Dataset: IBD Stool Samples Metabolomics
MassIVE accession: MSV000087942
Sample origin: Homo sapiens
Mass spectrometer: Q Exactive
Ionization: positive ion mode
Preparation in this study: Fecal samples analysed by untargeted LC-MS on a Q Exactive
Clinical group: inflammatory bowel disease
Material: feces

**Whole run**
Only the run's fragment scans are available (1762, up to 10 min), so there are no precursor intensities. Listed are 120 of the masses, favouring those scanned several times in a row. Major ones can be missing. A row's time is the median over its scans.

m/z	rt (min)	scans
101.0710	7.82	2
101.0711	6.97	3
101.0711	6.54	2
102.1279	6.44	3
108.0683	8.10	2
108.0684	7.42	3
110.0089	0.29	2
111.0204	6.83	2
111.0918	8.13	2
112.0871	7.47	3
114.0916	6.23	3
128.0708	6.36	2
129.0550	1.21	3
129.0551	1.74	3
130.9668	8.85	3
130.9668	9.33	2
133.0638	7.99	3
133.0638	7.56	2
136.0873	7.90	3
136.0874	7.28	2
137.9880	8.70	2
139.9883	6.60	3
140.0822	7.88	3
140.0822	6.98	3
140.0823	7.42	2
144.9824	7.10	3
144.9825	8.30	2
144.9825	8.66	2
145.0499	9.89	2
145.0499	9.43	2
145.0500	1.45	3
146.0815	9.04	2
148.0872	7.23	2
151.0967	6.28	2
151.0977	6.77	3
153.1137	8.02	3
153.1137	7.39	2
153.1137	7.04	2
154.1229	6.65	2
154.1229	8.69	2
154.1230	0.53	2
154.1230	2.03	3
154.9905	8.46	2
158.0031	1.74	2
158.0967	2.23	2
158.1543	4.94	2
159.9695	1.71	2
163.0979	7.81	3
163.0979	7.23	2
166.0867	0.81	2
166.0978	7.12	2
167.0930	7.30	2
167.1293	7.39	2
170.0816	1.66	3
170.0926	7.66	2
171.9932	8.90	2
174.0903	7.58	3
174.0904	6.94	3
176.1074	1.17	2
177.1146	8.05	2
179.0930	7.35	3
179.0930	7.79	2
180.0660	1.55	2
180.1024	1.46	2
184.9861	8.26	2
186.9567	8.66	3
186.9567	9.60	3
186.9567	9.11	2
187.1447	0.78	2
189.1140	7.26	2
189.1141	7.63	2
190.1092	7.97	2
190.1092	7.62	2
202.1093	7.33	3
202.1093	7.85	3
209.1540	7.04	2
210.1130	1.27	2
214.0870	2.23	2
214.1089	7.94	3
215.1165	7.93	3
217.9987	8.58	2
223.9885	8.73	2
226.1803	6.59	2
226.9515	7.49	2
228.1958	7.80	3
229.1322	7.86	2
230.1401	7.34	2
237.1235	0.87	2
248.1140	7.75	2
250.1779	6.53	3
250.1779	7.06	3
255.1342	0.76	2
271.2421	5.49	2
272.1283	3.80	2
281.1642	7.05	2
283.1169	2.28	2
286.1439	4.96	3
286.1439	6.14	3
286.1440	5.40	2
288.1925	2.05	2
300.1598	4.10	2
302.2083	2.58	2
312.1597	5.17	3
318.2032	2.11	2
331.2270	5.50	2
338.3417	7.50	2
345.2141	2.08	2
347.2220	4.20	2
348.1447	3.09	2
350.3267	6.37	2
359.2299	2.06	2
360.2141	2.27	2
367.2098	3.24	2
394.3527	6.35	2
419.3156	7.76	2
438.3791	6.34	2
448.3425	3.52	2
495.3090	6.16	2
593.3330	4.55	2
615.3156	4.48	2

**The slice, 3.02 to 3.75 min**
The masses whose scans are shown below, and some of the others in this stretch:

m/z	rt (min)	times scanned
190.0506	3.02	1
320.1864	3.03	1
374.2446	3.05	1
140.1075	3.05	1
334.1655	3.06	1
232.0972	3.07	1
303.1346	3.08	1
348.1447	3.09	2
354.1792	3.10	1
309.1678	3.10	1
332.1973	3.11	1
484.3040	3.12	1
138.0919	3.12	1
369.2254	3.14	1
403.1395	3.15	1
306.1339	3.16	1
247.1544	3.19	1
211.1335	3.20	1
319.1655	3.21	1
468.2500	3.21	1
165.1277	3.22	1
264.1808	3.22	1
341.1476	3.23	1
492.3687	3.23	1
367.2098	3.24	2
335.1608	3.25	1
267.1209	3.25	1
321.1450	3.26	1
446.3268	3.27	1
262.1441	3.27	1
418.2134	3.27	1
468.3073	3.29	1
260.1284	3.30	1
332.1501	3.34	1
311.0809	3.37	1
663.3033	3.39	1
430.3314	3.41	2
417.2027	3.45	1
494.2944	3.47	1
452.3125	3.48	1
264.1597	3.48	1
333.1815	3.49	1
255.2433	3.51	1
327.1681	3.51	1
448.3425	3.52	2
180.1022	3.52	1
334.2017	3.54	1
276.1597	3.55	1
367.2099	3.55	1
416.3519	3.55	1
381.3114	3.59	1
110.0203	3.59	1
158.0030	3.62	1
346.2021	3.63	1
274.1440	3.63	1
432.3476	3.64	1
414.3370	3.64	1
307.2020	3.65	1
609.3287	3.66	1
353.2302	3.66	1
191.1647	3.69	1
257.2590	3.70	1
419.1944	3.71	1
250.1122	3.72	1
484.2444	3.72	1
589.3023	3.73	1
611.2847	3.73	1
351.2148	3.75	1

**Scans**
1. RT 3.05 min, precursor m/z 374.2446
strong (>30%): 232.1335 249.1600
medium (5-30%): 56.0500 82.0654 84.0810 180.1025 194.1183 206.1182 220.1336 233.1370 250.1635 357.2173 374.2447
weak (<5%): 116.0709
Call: Likely formula C21H31N3O3 ([M+H]+, ion C21H32N3O3+). (p = 0.85).
Annotated peaks:
  56.0500 = C3H6N+
  82.0654 = C5H8N+
  84.0810 = C5H10N+
  116.0709 = C5H10NO2+
  180.1025 = C10H14NO2+ (loss of C11H18N2O)
  194.1183 = C11H16NO2+ (loss of C10H16N2O)
  206.1182 = C12H16NO2+ (loss of C9H16N2O)
  220.1336 = C13H18NO2+ (loss of C8H14N2O)
  232.1335 = C14H18NO2+ (loss of C7H14N2O)
  249.1600 = C14H21N2O2+ (loss of C7H11NO)
  357.2173 = C21H29N2O3+ (loss of NH3)
  374.2447 = precursor

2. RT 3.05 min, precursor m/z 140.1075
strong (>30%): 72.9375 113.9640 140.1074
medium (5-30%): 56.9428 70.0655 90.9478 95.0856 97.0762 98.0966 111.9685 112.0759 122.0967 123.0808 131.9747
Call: Ion formula probably C8H14NO+.

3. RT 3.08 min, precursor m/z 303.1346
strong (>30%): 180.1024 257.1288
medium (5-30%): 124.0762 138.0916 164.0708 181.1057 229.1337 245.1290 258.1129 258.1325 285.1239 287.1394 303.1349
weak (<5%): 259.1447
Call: Likely formula C16H18N2O4 ([M+H]+, ion C16H19N2O4+). (p = 0.78).
Annotated peaks:
  124.0762 = C7H10NO+ (loss of C9H9NO3)
  138.0916 = C8H12NO+ (loss of C8H7NO3)
  164.0708 = C9H10NO2+ (loss of C7H9NO2)
  180.1024 = C10H14NO2+ (loss of C6H5NO2)
  229.1337 = C14H17N2O+ (loss of C2H2O3)
  245.1290 = C14H17N2O2+ (loss of C2H2O2)
  257.1288 = C15H17N2O2+ (loss of CH2O2)
  258.1129 = C15H16NO3+ (loss of CH3NO)
  259.1447 = C15H19N2O2+ (loss of CO2)
  285.1239 = C16H17N2O3+ (loss of H2O)
  303.1349 = precursor

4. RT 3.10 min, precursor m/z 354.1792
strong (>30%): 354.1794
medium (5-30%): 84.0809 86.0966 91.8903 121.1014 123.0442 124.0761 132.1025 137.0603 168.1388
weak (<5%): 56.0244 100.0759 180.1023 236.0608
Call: Likely formula C18H25N3O3 ([M+Na]+, ion C18H25N3NaO3+). (p = 0.92). Class: Carboxylic acids and derivatives. This ion alone may not settle the call.
Annotated peaks:
  84.0809 = C5H10N+
  86.0966 = C5H12N+
  100.0759 = C5H10NO+
  121.1014 = C9H13+
  123.0442 = C7H7O2+
  124.0761 = C7H10NO+
  132.1025 = C6H14NO2+
  137.0603 = C8H9O2+
  168.1388 = C10H18NO+ (loss of C8H7N2NaO2)
  180.1023 = C10H14NO2+ (loss of C8H11N2NaO)
  354.1794 = precursor

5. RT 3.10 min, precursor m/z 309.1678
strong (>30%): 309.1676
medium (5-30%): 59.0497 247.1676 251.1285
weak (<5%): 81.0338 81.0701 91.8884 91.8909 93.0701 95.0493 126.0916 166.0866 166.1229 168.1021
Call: By mass alone: 166.1229 C10H16NO+, 126.0916 C7H12NO+, 95.0493 C6H7O+, 93.0701 C7H9+, 81.0701 C6H9+, 81.0338 C5H5O+, 59.0497 C3H7O+.

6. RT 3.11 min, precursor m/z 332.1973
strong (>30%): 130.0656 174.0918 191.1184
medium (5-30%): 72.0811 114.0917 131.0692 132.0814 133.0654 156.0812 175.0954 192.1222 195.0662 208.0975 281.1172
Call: Elutes with scan 4, and together they fit one molecule, C18H25N3O3, as [M+Na]+ there and [M+H]+ here. The ion is then C18H26N3O3+.
Structure candidates for C18H25N3O3 [M+H]+, most likely first:
  CC(=O)NC(C(=O)NC(CO)Cc1c[nH]c2ccccc12)C(C)C (in silico) (0.19)
  none of these (0.81)
Annotated peaks:
  72.0811 = C4H10N+
  114.0917 = C6H12NO+
  130.0656 = C9H8N+
  132.0814 = C9H10N+
  133.0654 = C9H9O+ (loss of C9H17N3O2)
  156.0812 = C11H10N+ (loss of C7H16N2O3)
  174.0918 = C11H12NO+ (loss of C7H14N2O2)
  191.1184 = C11H15N2O+ (loss of C7H11NO2)
  208.0975 = C11H14NO3+ (loss of C7H12N2)

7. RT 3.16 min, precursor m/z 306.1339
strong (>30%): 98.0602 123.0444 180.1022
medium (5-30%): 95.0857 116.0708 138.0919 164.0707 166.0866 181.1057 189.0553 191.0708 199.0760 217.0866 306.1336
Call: Composition C16H20NO5+; not identified further. (p = 0.94).
Annotated peaks:
  95.0857 = C7H11+
  98.0602 = C5H8NO+
  116.0708 = C5H10NO2+ (loss of C11H10O3)
  123.0444 = C7H7O2+ (loss of C9H13NO3)
  138.0919 = C8H12NO+ (loss of C8H8O4)
  164.0707 = C9H10NO2+ (loss of C7H10O3)
  166.0866 = C9H12NO2+ (loss of C7H8O3)
  180.1022 = C10H14NO2+ (loss of C6H6O3)
  189.0553 = C11H9O3+ (loss of C5H11NO2)
  191.0708 = C11H11O3+ (loss of C5H9NO2)
  199.0760 = C13H11O2+ (loss of C3H9NO3)
  217.0866 = C13H13O3+ (loss of C3H7NO2)
  306.1336 = precursor

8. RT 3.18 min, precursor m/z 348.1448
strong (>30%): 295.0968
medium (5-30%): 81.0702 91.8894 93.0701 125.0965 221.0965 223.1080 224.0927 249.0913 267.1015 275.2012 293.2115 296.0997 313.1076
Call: Likely formula C18H18O6 ([M+NH4]+, ion C18H22NO6+). (p = 0.89).
Structure candidates for C18H18O6 [M+NH4]+, most likely first:
  O=C(O)CCc1ccc(O)c(-c2cc(CCC(=O)O)ccc2O)c1 (0.19)
  2,2-bis(3-hydroxyphenyl)hexanedioic acid, O=C(O)CCCC(C(=O)O)(c1cccc(O)c1)c1cccc(O)c1 (0.05)
  none of these (0.76)
Annotated peaks:
  81.0702 = C6H9+
  93.0701 = C7H9+
  125.0965 = C8H13O+
  221.0965 = C16H13O+
  224.0927 = C11H14NO4+ (loss of C7H8O2)
  249.0913 = C17H13O2+
  267.1015 = C17H15O3+
  295.0968 = C18H15O4+ (loss of 2 H2O + NH3)
  313.1076 = C18H17O5+ (loss of H2O + NH3)

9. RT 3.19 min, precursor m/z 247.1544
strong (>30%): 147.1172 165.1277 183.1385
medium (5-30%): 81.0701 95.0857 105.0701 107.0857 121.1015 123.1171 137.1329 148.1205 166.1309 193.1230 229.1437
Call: Likely formula C12H22O5 ([M+H]+, ion C12H23O5+). (p = 0.94).
Annotated peaks:
  81.0701 = C6H9+ (loss of C6H14O5)
  95.0857 = C7H11+ (loss of C5H12O5)
  105.0701 = C8H9+
  107.0857 = C8H11+
  121.1015 = C9H13+
  123.1171 = C9H15+ (loss of C3H8O5)
  137.1329 = C10H17+ (loss of C2H6O5)
  147.1172 = C11H15+
  165.1277 = C11H17O+
  183.1385 = C11H19O2+ (loss of CH2O2 + H2O)
  193.1230 = C12H17O2+ (loss of 3 H2O)
  229.1437 = C12H21O4+ (loss of H2O)

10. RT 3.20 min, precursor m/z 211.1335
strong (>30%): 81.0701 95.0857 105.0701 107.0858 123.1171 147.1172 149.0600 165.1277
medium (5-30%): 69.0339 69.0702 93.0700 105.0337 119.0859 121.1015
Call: Appears at about the same time as scan 9, and together they fit one molecule, C12H22O5, as [M+H]+ there and [M+H-2H2O]+ here. That would make the ion C12H19O3+.
Annotated peaks:
  69.0339 = C4H5O+ (loss of C8H14O2)
  69.0702 = C5H9+ (loss of C7H10O3)
  81.0701 = C6H9+ (loss of C6H10O3)
  93.0700 = C7H9+ (loss of C5H10O3)
  95.0857 = C7H11+ (loss of C5H8O3)
  105.0337 = C7H5O+
  105.0701 = C8H9+ (loss of C4H10O3)
  107.0858 = C8H11+ (loss of C4H8O3)
  119.0859 = C9H11+ (loss of C3H8O3)
  121.1015 = C9H13+ (loss of C3H6O3)
  123.1171 = C9H15+ (loss of C3H4O3)
  147.1172 = C11H15+ (loss of CH2O2 + H2O)
  149.0600 = C9H9O2+
  165.1277 = C11H17O+ (loss of CH2O2)

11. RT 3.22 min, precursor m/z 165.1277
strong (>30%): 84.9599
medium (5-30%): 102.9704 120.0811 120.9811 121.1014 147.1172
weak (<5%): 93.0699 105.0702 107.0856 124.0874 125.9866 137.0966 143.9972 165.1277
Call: By mass alone: 147.1172 C11H15+, 121.1014 C9H13+, 120.0811 C8H10N+. Often a marker: 120.0811 (phenylalanine immonium); isomers are possible.

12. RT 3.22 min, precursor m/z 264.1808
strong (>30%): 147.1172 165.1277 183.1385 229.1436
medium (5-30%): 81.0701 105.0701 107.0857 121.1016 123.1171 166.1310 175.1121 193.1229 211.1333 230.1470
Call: Comes out with scan 9, and together they fit one molecule, C12H22O5, as [M+H]+ there and [M+NH4]+ here. So this ion is probably C12H26NO5+.
Annotated peaks:
  81.0701 = C6H9+
  105.0701 = C8H9+
  107.0857 = C8H11+
  121.1016 = C9H13+
  123.1171 = C9H15+
  147.1172 = C11H15+
  165.1277 = C11H17O+
  175.1121 = C12H15O+
  183.1385 = C11H19O2+
  193.1229 = C12H17O2+
  211.1333 = C12H19O3+ (loss of 2 H2O + NH3)
  229.1436 = C12H21O4+ (loss of H2O + NH3)

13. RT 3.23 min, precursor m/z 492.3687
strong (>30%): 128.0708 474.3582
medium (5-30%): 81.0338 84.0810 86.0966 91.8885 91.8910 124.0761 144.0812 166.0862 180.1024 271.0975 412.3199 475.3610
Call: Likely formula C29H49NO5 ([M+H]+, ion C29H50NO5+). (p = 0.73).
Structure candidates for C29H49NO5 [M+H]+, most likely first:
  3-(3,4-dihydroxyphenyl)-2-(icosanoylamino)propanoic acid, CCCCCCCCCCCCCCCCCCCC(=O)NC(Cc1ccc(O)c(O)c1)C(=O)O (in silico) (0.14)
  none of these (0.86)
Annotated peaks:
  81.0338 = C5H5O+
  84.0810 = C5H10N+
  86.0966 = C5H12N+
  124.0761 = C7H10NO+
  128.0708 = C6H10NO2+
  144.0812 = C10H10N+
  166.0862 = C9H12NO2+
  180.1024 = C10H14NO2+
  474.3582 = C29H48NO4+ (loss of H2O)

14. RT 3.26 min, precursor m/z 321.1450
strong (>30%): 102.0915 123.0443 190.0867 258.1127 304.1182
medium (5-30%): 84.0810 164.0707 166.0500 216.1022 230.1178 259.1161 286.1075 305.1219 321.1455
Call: Composition C16H21N2O5+; not identified further. (p = 0.99).
Annotated peaks:
  84.0810 = C5H10N+
  102.0915 = C5H12NO+
  123.0443 = C7H7O2+ (loss of C9H14N2O3)
  164.0707 = C9H10NO2+ (loss of C7H11NO3)
  166.0500 = C8H8NO3+ (loss of C8H13NO2)
  190.0867 = C11H12NO2+ (loss of C5H9NO3)
  216.1022 = C13H14NO2+ (loss of C3H7NO3)
  230.1178 = C14H16NO2+ (loss of C2H5NO3)
  258.1127 = C15H16NO3+ (loss of CH5NO2)
  286.1075 = C16H16NO4+ (loss of H2O + NH3)
  304.1182 = C16H18NO5+ (loss of NH3)
  321.1455 = precursor

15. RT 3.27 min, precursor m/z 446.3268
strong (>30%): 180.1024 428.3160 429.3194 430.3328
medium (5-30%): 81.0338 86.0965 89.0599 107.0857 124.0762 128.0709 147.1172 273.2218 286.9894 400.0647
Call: Composition C27H44NO4+; not identified further. (p = 0.99). Class: Steroids and steroid derivatives.
Annotated peaks:
  81.0338 = C5H5O+
  86.0965 = C5H12N+
  107.0857 = C8H11+
  124.0762 = C7H10NO+
  128.0709 = C6H10NO2+
  147.1172 = C11H15+
  180.1024 = C10H14NO2+
  273.2218 = C19H29O+ (loss of C8H15NO3)
  428.3160 = C27H42NO3+ (loss of H2O)

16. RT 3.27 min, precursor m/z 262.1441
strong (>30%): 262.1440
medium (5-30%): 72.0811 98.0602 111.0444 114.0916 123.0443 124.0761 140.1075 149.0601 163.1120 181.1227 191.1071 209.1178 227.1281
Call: Likely formula C15H19NO3 ([M+H]+, ion C15H20NO3+). (p = 0.93).
Structure candidates for C15H19NO3 [M+H]+, most likely first:
  O=C(C=CCCc1ccc(O)c(O)c1)N1CCCC1 (in silico) (0.18)
  none of these (0.82)
Annotated peaks:
  72.0811 = C4H10N+ (loss of C11H10O3)
  98.0602 = C5H8NO+ (loss of C10H12O2)
  111.0444 = C6H7O2+ (loss of C9H13NO)
  114.0916 = C6H12NO+ (loss of C9H8O2)
  123.0443 = C7H7O2+ (loss of C8H13NO)
  124.0761 = C7H10NO+ (loss of C8H10O2)
  140.1075 = C8H14NO+ (loss of C7H6O2)
  149.0601 = C9H9O2+ (loss of C6H11NO)
  163.1120 = C11H15O+ (loss of C4H5NO2)
  181.1227 = C11H17O2+ (loss of C4H3NO)
  191.1071 = C12H15O2+ (loss of C3H5NO)
  209.1178 = C12H17O3+ (loss of C3H3N)
  262.1440 = precursor

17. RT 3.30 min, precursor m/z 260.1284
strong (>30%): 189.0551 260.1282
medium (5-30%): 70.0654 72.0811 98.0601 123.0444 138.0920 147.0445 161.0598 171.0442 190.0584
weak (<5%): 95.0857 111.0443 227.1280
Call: Likely formula C15H17NO3 ([M+H]+, ion C15H18NO3+). (p = 0.95).
Structure candidates for C15H17NO3 [M+H]+, most likely first:
  O=C(C=CC=Cc1ccc(O)c(O)c1)N1CCCC1 (in silico) (0.17)
  none of these (0.83)
Annotated peaks:
  70.0654 = C4H8N+ (loss of C11H10O3)
  72.0811 = C4H10N+ (loss of C11H8O3)
  95.0857 = C7H11+ (loss of C8H7NO3)
  98.0601 = C5H8NO+ (loss of C10H10O2)
  111.0443 = C6H7O2+ (loss of C9H11NO)
  123.0444 = C7H7O2+ (loss of C8H11NO)
  138.0920 = C8H12NO+ (loss of C7H6O2)
  147.0445 = C9H7O2+ (loss of C6H11NO)
  161.0598 = C10H9O2+ (loss of C5H9NO)
  171.0442 = C11H7O2+ (loss of C4H11NO)
  189.0551 = C11H9O3+ (loss of C4H9N)
  260.1282 = precursor

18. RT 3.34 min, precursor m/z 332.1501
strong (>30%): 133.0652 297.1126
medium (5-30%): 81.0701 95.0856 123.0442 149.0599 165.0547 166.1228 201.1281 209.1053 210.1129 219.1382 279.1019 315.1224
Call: Composition C18H22NO5+; not identified further. (p = 1.00).
Annotated peaks:
  81.0701 = C6H9+
  95.0856 = C7H11+
  123.0442 = C7H7O2+
  133.0652 = C9H9O+ (loss of C9H13NO4)
  149.0599 = C9H9O2+ (loss of C9H13NO3)
  165.0547 = C9H9O3+ (loss of C9H13NO2)
  166.1228 = C10H16NO+ (loss of C8H6O4)
  201.1281 = C14H17O+ (loss of C4H5NO4)
  209.1053 = C11H15NO3+•
  210.1129 = C11H16NO3+ (loss of C7H6O2)
  219.1382 = C14H19O2+ (loss of C4H3NO3)
  279.1019 = C18H15O3+ (loss of 2 H2O + NH3)
  297.1126 = C18H17O4+ (loss of H2O + NH3)
  315.1224 = C18H19O5+ (loss of NH3)

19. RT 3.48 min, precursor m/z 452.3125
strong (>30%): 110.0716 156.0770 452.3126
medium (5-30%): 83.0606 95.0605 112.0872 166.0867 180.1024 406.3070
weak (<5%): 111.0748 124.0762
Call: Level 3: related to FA 18:2 amide of histidine, with +H2O2 (+34.0055 Da). That gives C24H41N3O5 ([M+H]+). Likely change: two hydroxyls across a double bond. The link is tentative.
Annotated peaks:
  83.0606 = C4H7N2+
  95.0605 = C5H7N2+
  110.0716 = C5H8N3+
  112.0872 = C5H10N3+
  156.0770 = C6H10N3O2+
  406.3070 = C23H40N3O3+ (loss of CH2O2)
  452.3126 = precursor

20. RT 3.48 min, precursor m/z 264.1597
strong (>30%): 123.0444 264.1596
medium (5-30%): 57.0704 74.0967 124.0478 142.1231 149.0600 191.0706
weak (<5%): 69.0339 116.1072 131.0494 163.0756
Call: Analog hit: 4,5-Dihydropiperlonguminine | CC(C)CNC(=O)C=CCCc1ccc2c(c1)OCO2 | [M+H]+ | delta -12.0000 | -C. Likely C15H21NO3, observed as [M+H]+. The formula is firmer than the structure.
Annotated peaks:
  57.0704 = C4H9+
  74.0967 = C4H12N+ (loss of C11H10O3)
  116.1072 = C6H14NO+ (loss of C9H8O2)
  123.0444 = C7H7O2+ (loss of C8H15NO)
  142.1231 = C8H16NO+ (loss of C7H6O2)
  149.0600 = C9H9O2+ (loss of C6H13NO)
  163.0756 = C10H11O2+ (loss of C5H11NO)
  191.0706 = C11H11O3+ (loss of C4H11N)
  264.1596 = precursor

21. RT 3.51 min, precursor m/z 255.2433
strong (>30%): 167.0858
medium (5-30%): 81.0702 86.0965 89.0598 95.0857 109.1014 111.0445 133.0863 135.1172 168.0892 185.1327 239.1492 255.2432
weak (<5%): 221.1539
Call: By mass alone: 109.1014 C8H13+, 95.0857 C7H11+, 86.0965 C5H12N+, 81.0702 C6H9+. Often a marker: 86.0965 (leucine or isoleucine immonium); isomers are possible.

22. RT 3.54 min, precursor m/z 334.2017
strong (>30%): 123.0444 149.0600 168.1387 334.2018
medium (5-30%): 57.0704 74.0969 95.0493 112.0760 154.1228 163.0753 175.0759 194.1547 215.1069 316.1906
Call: Likely formula C19H27NO4 ([M+H]+, ion C19H28NO4+). (p = 0.84). Class: Phenols.
Structure candidates for C19H27NO4 [M+H]+, most likely first:
  CC(C)CNC(=O)C=CC=CCC(O)CCc1ccc(O)c(O)c1 (in silico) (0.17)
  none of these (0.83)
Annotated peaks:
  57.0704 = C4H9+
  74.0969 = C4H12N+
  95.0493 = C6H7O+
  112.0760 = C6H10NO+
  123.0444 = C7H7O2+
  149.0600 = C9H9O2+ (loss of C10H19NO2)
  154.1228 = C9H16NO+ (loss of C10H12O3)
  163.0753 = C10H11O2+ (loss of C9H17NO2)
  168.1387 = C10H18NO+ (loss of C9H10O3)
  175.0759 = C11H11O2+ (loss of C8H17NO2)
  194.1547 = C12H20NO+ (loss of C7H8O3)
  215.1069 = C14H15O2+ (loss of C5H13NO2)
  316.1906 = C19H26NO3+ (loss of H2O)
  334.2018 = precursor

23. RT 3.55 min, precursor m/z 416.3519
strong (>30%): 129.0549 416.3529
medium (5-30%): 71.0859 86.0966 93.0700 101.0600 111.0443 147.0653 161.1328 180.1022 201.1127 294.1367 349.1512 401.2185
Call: Ion formula probably C27H46NO2+. A better scan would help confirm this.

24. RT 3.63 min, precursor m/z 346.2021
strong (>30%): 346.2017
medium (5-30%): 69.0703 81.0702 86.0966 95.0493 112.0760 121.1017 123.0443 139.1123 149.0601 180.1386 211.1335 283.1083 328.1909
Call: Ion formula probably C20H28NO4+. (p = 0.80).
Annotated peaks:
  69.0703 = C5H9+
  81.0702 = C6H9+
  86.0966 = C5H12N+
  95.0493 = C6H7O+
  112.0760 = C6H10NO+
  121.1017 = C9H13+
  123.0443 = C7H7O2+
  139.1123 = C9H15O+
  149.0601 = C9H9O2+ (loss of C11H19NO2)
  180.1386 = C11H18NO+ (loss of C9H10O3)
  211.1335 = C12H19O3+ (loss of C8H9NO)
  328.1909 = C20H26NO3+ (loss of H2O)
  346.2017 = precursor

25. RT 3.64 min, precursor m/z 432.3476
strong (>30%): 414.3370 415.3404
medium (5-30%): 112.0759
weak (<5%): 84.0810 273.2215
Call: Tentatively CC1CNC2C(C)C3C(CC4C5CCC6CC(O)CCC6(C)C5CCC43C)OC2(O)C1 or a related isomer (C27H45NO3, [M+H]+). (p = 0.51). Class: Steroids and steroid derivatives.
Structure candidates for C27H45NO3 [M+H]+, most likely first:
  CC1CNC2C(C)C3C(CC4C5CCC6CC(O)CCC6(C)C5CCC43C)OC2(O)C1 (0.35)
  CC1CNC2(CC1O)OC1CC3C4CCC5CC(O)CCC5(C)C4CCC3(C)C1C2C (0.06)
  Peimine, CC1CCC2N(C1)CC1C3CC4C(CC(O)C5CC(O)CCC54C)C3CCC1C2(C)O (0.03)
  none of these (0.56)
Annotated peaks:
  84.0810 = C5H10N+
  112.0759 = C6H10NO+
  414.3370 = C27H44NO2+ (loss of H2O)

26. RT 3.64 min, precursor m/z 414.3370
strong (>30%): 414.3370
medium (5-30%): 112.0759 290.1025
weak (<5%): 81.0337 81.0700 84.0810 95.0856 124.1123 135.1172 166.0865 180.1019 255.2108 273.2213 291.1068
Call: Elutes with scan 25, and the two masses fit one molecule, C27H45NO3, as [M+H]+ there and [M+H-H2O]+ here. So this ion is probably C27H44NO2+.
Structure candidates for C27H43NO2 [M+H]+, most likely first:
  CC1=C2CC3C(CCC4CC(O)CCC43C)C2CCC12OC1CC(C)CNC1C2C (0.12)
  CC1C=CC2(NC1)OC1CC3C4CCC5CC(O)CCC5(C)C4CCC3(C)C1C2C (in silico) (0.06)
  CC1CN=C(C(=O)C(C)C2CCC3C4CCC5CC(O)CCC5(C)C4CCC23C)C1 (0.05)
  CC1CNC2=C(C1)OC1CC3C4CCC5CC(O)CCC5(C)C4CCC3(C)C1C2C (0.05)
  none of these (0.72)
Annotated peaks:
  81.0337 = C5H5O+
  81.0700 = C6H9+
  84.0810 = C5H10N+
  95.0856 = C7H11+
  112.0759 = C6H10NO+
  124.1123 = C8H14N+
  135.1172 = C10H15+
  166.0865 = C9H12NO2+
  180.1019 = C10H14NO2+
  255.2108 = C19H27+ (loss of C8H17NO2)
  273.2213 = C19H29O+ (loss of C8H15NO)
  414.3370 = precursor

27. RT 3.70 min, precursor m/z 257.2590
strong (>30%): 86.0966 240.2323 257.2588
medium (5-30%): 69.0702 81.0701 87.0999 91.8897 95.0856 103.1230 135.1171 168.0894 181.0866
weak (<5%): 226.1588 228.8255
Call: Level 3: C15H32N2O | [M+H]+ | CCCCCCCCCC(=O)NCCCCCN or isomer.
Annotated peaks:
  69.0702 = C5H9+ (loss of C10H24N2O)
  81.0701 = C6H9+
  86.0966 = C5H12N+ (loss of C10H21NO)
  95.0856 = C7H11+
  103.1230 = C5H15N2+ (loss of C10H18O)
  240.2323 = C15H30NO+ (loss of NH3)
  257.2588 = precursor

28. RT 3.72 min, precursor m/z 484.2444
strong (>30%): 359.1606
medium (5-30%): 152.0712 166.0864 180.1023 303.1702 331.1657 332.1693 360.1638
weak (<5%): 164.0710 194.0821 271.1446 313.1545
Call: Likely formula C26H33N3O6 ([M+H]+, ion C26H34N3O6+). (p = 0.94). Class: Tetrapyrroles and derivatives.
Annotated peaks:
  152.0712 = C8H10NO2+
  166.0864 = C9H12NO2+
  180.1023 = C10H14NO2+
  194.0821 = C10H12NO3+
  271.1446 = C16H19N2O2+
  303.1702 = C17H23N2O3+ (loss of C9H11NO3)
  331.1657 = C18H23N2O4+ (loss of C8H11NO2)
  359.1606 = C19H23N2O5+ (loss of C7H11NO)

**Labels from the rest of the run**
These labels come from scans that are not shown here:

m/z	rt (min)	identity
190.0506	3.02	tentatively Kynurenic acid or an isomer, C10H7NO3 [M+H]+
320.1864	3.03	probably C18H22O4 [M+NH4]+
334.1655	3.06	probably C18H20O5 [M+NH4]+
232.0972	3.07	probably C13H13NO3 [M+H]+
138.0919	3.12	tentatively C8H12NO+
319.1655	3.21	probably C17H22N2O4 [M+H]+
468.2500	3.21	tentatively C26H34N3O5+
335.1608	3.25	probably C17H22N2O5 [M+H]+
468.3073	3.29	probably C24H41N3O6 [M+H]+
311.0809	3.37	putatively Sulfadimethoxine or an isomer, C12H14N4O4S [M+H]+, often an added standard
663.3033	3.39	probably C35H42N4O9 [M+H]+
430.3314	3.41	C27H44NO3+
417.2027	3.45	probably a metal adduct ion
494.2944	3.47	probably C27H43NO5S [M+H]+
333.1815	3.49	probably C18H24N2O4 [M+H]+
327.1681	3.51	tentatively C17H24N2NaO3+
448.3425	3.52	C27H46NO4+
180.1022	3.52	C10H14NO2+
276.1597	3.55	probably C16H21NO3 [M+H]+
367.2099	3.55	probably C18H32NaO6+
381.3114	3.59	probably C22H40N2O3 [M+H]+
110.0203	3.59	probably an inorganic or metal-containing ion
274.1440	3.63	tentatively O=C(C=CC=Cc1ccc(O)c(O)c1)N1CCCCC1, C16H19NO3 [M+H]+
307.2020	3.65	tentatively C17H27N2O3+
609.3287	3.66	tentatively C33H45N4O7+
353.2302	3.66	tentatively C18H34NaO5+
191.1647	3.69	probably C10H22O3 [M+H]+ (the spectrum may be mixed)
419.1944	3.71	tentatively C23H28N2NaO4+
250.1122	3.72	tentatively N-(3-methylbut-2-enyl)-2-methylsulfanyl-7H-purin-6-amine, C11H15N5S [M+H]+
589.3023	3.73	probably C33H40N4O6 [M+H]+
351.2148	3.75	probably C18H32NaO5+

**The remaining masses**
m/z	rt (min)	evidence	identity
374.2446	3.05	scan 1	probably C21H31N3O3 [M+H]+
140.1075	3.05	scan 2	tentatively C8H14NO+
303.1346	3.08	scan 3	probably C16H18N2O4 [M+H]+
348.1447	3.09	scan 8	probably C18H18O6 [M+NH4]+
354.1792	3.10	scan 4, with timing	probably [M+Na]+ of the molecule that gives 332.1973 (C18H25N3O3)
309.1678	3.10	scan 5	no label
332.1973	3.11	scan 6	probably C18H25N3O3 [M+H]+
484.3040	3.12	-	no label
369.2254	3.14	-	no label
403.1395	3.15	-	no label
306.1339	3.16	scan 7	C16H20NO5+
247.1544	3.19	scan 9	probably C12H22O5 [M+H]+
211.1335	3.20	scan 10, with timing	probably [M+H-2H2O]+ of the molecule that gives 247.1544 (C12H22O5)
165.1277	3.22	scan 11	no label
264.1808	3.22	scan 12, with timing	probably [M+NH4]+ of the molecule that gives 247.1544 (C12H22O5)
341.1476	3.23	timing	probably [M+Na]+ of the molecule that gives 319.1655 (C17H22N2O4)
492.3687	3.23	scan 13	probably C29H49NO5 [M+H]+
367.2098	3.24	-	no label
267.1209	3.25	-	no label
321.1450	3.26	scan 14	C16H21N2O5+
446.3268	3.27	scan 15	C27H44NO4+
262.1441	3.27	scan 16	probably C15H19NO3 [M+H]+
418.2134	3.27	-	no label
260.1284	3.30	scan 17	probably C15H17NO3 [M+H]+
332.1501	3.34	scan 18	C18H22NO5+
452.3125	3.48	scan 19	probably C24H41N3O5 [M+H]+
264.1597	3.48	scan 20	probably C15H21NO3 [M+H]+
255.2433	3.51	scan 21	no label
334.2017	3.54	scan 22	probably C19H27NO4 [M+H]+
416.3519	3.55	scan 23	tentatively C27H46NO2+
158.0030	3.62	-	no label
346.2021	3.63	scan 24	tentatively C20H28NO4+
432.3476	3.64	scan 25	tentatively CC1CNC2C(C)C3C(CC4C5CCC6CC(O)CCC6(C)C5CCC43C)OC2(O)C1 or an isomer, C27H45NO3 [M+H]+
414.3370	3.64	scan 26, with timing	probably [M+H-H2O]+ of the molecule that gives 432.3476 (C27H45NO3)
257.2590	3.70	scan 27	tentatively CCCCCCCCCC(=O)NCCCCCN or an isomer, C15H32N2O [M+H]+
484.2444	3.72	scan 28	probably C26H33N3O6 [M+H]+
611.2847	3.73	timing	probably [M+Na]+ of the molecule that gives 589.3023 (C33H40N4O6)

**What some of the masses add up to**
- At 3.11 min, 2 masses probably come from one molecule, C18H25N3O3: 332.1973 [M+H]+ and 354.1792 [M+Na]+.
- At 3.19 min, 3 masses probably come from one molecule, C12H22O5: 247.1544 [M+H]+, 264.1808 [M+NH4]+ and 211.1335 [M+H-2H2O]+.
- At 3.21 min, 2 masses probably come from one molecule, C17H22N2O4: 319.1655 [M+H]+ and 341.1476 [M+Na]+.
- At 3.64 min, 2 masses probably come from one molecule, tentatively CC1CNC2C(C)C3C(CC4C5CCC6CC(O)CCC6(C)C5CCC43C)OC2(O)C1 or an isomer (C27H45NO3): 432.3476 [M+H]+ and 414.3370 [M+H-H2O]+.
- At 3.73 min, 2 masses probably come from one molecule, C33H40N4O6: 589.3023 [M+H]+ and 611.2847 [M+Na]+.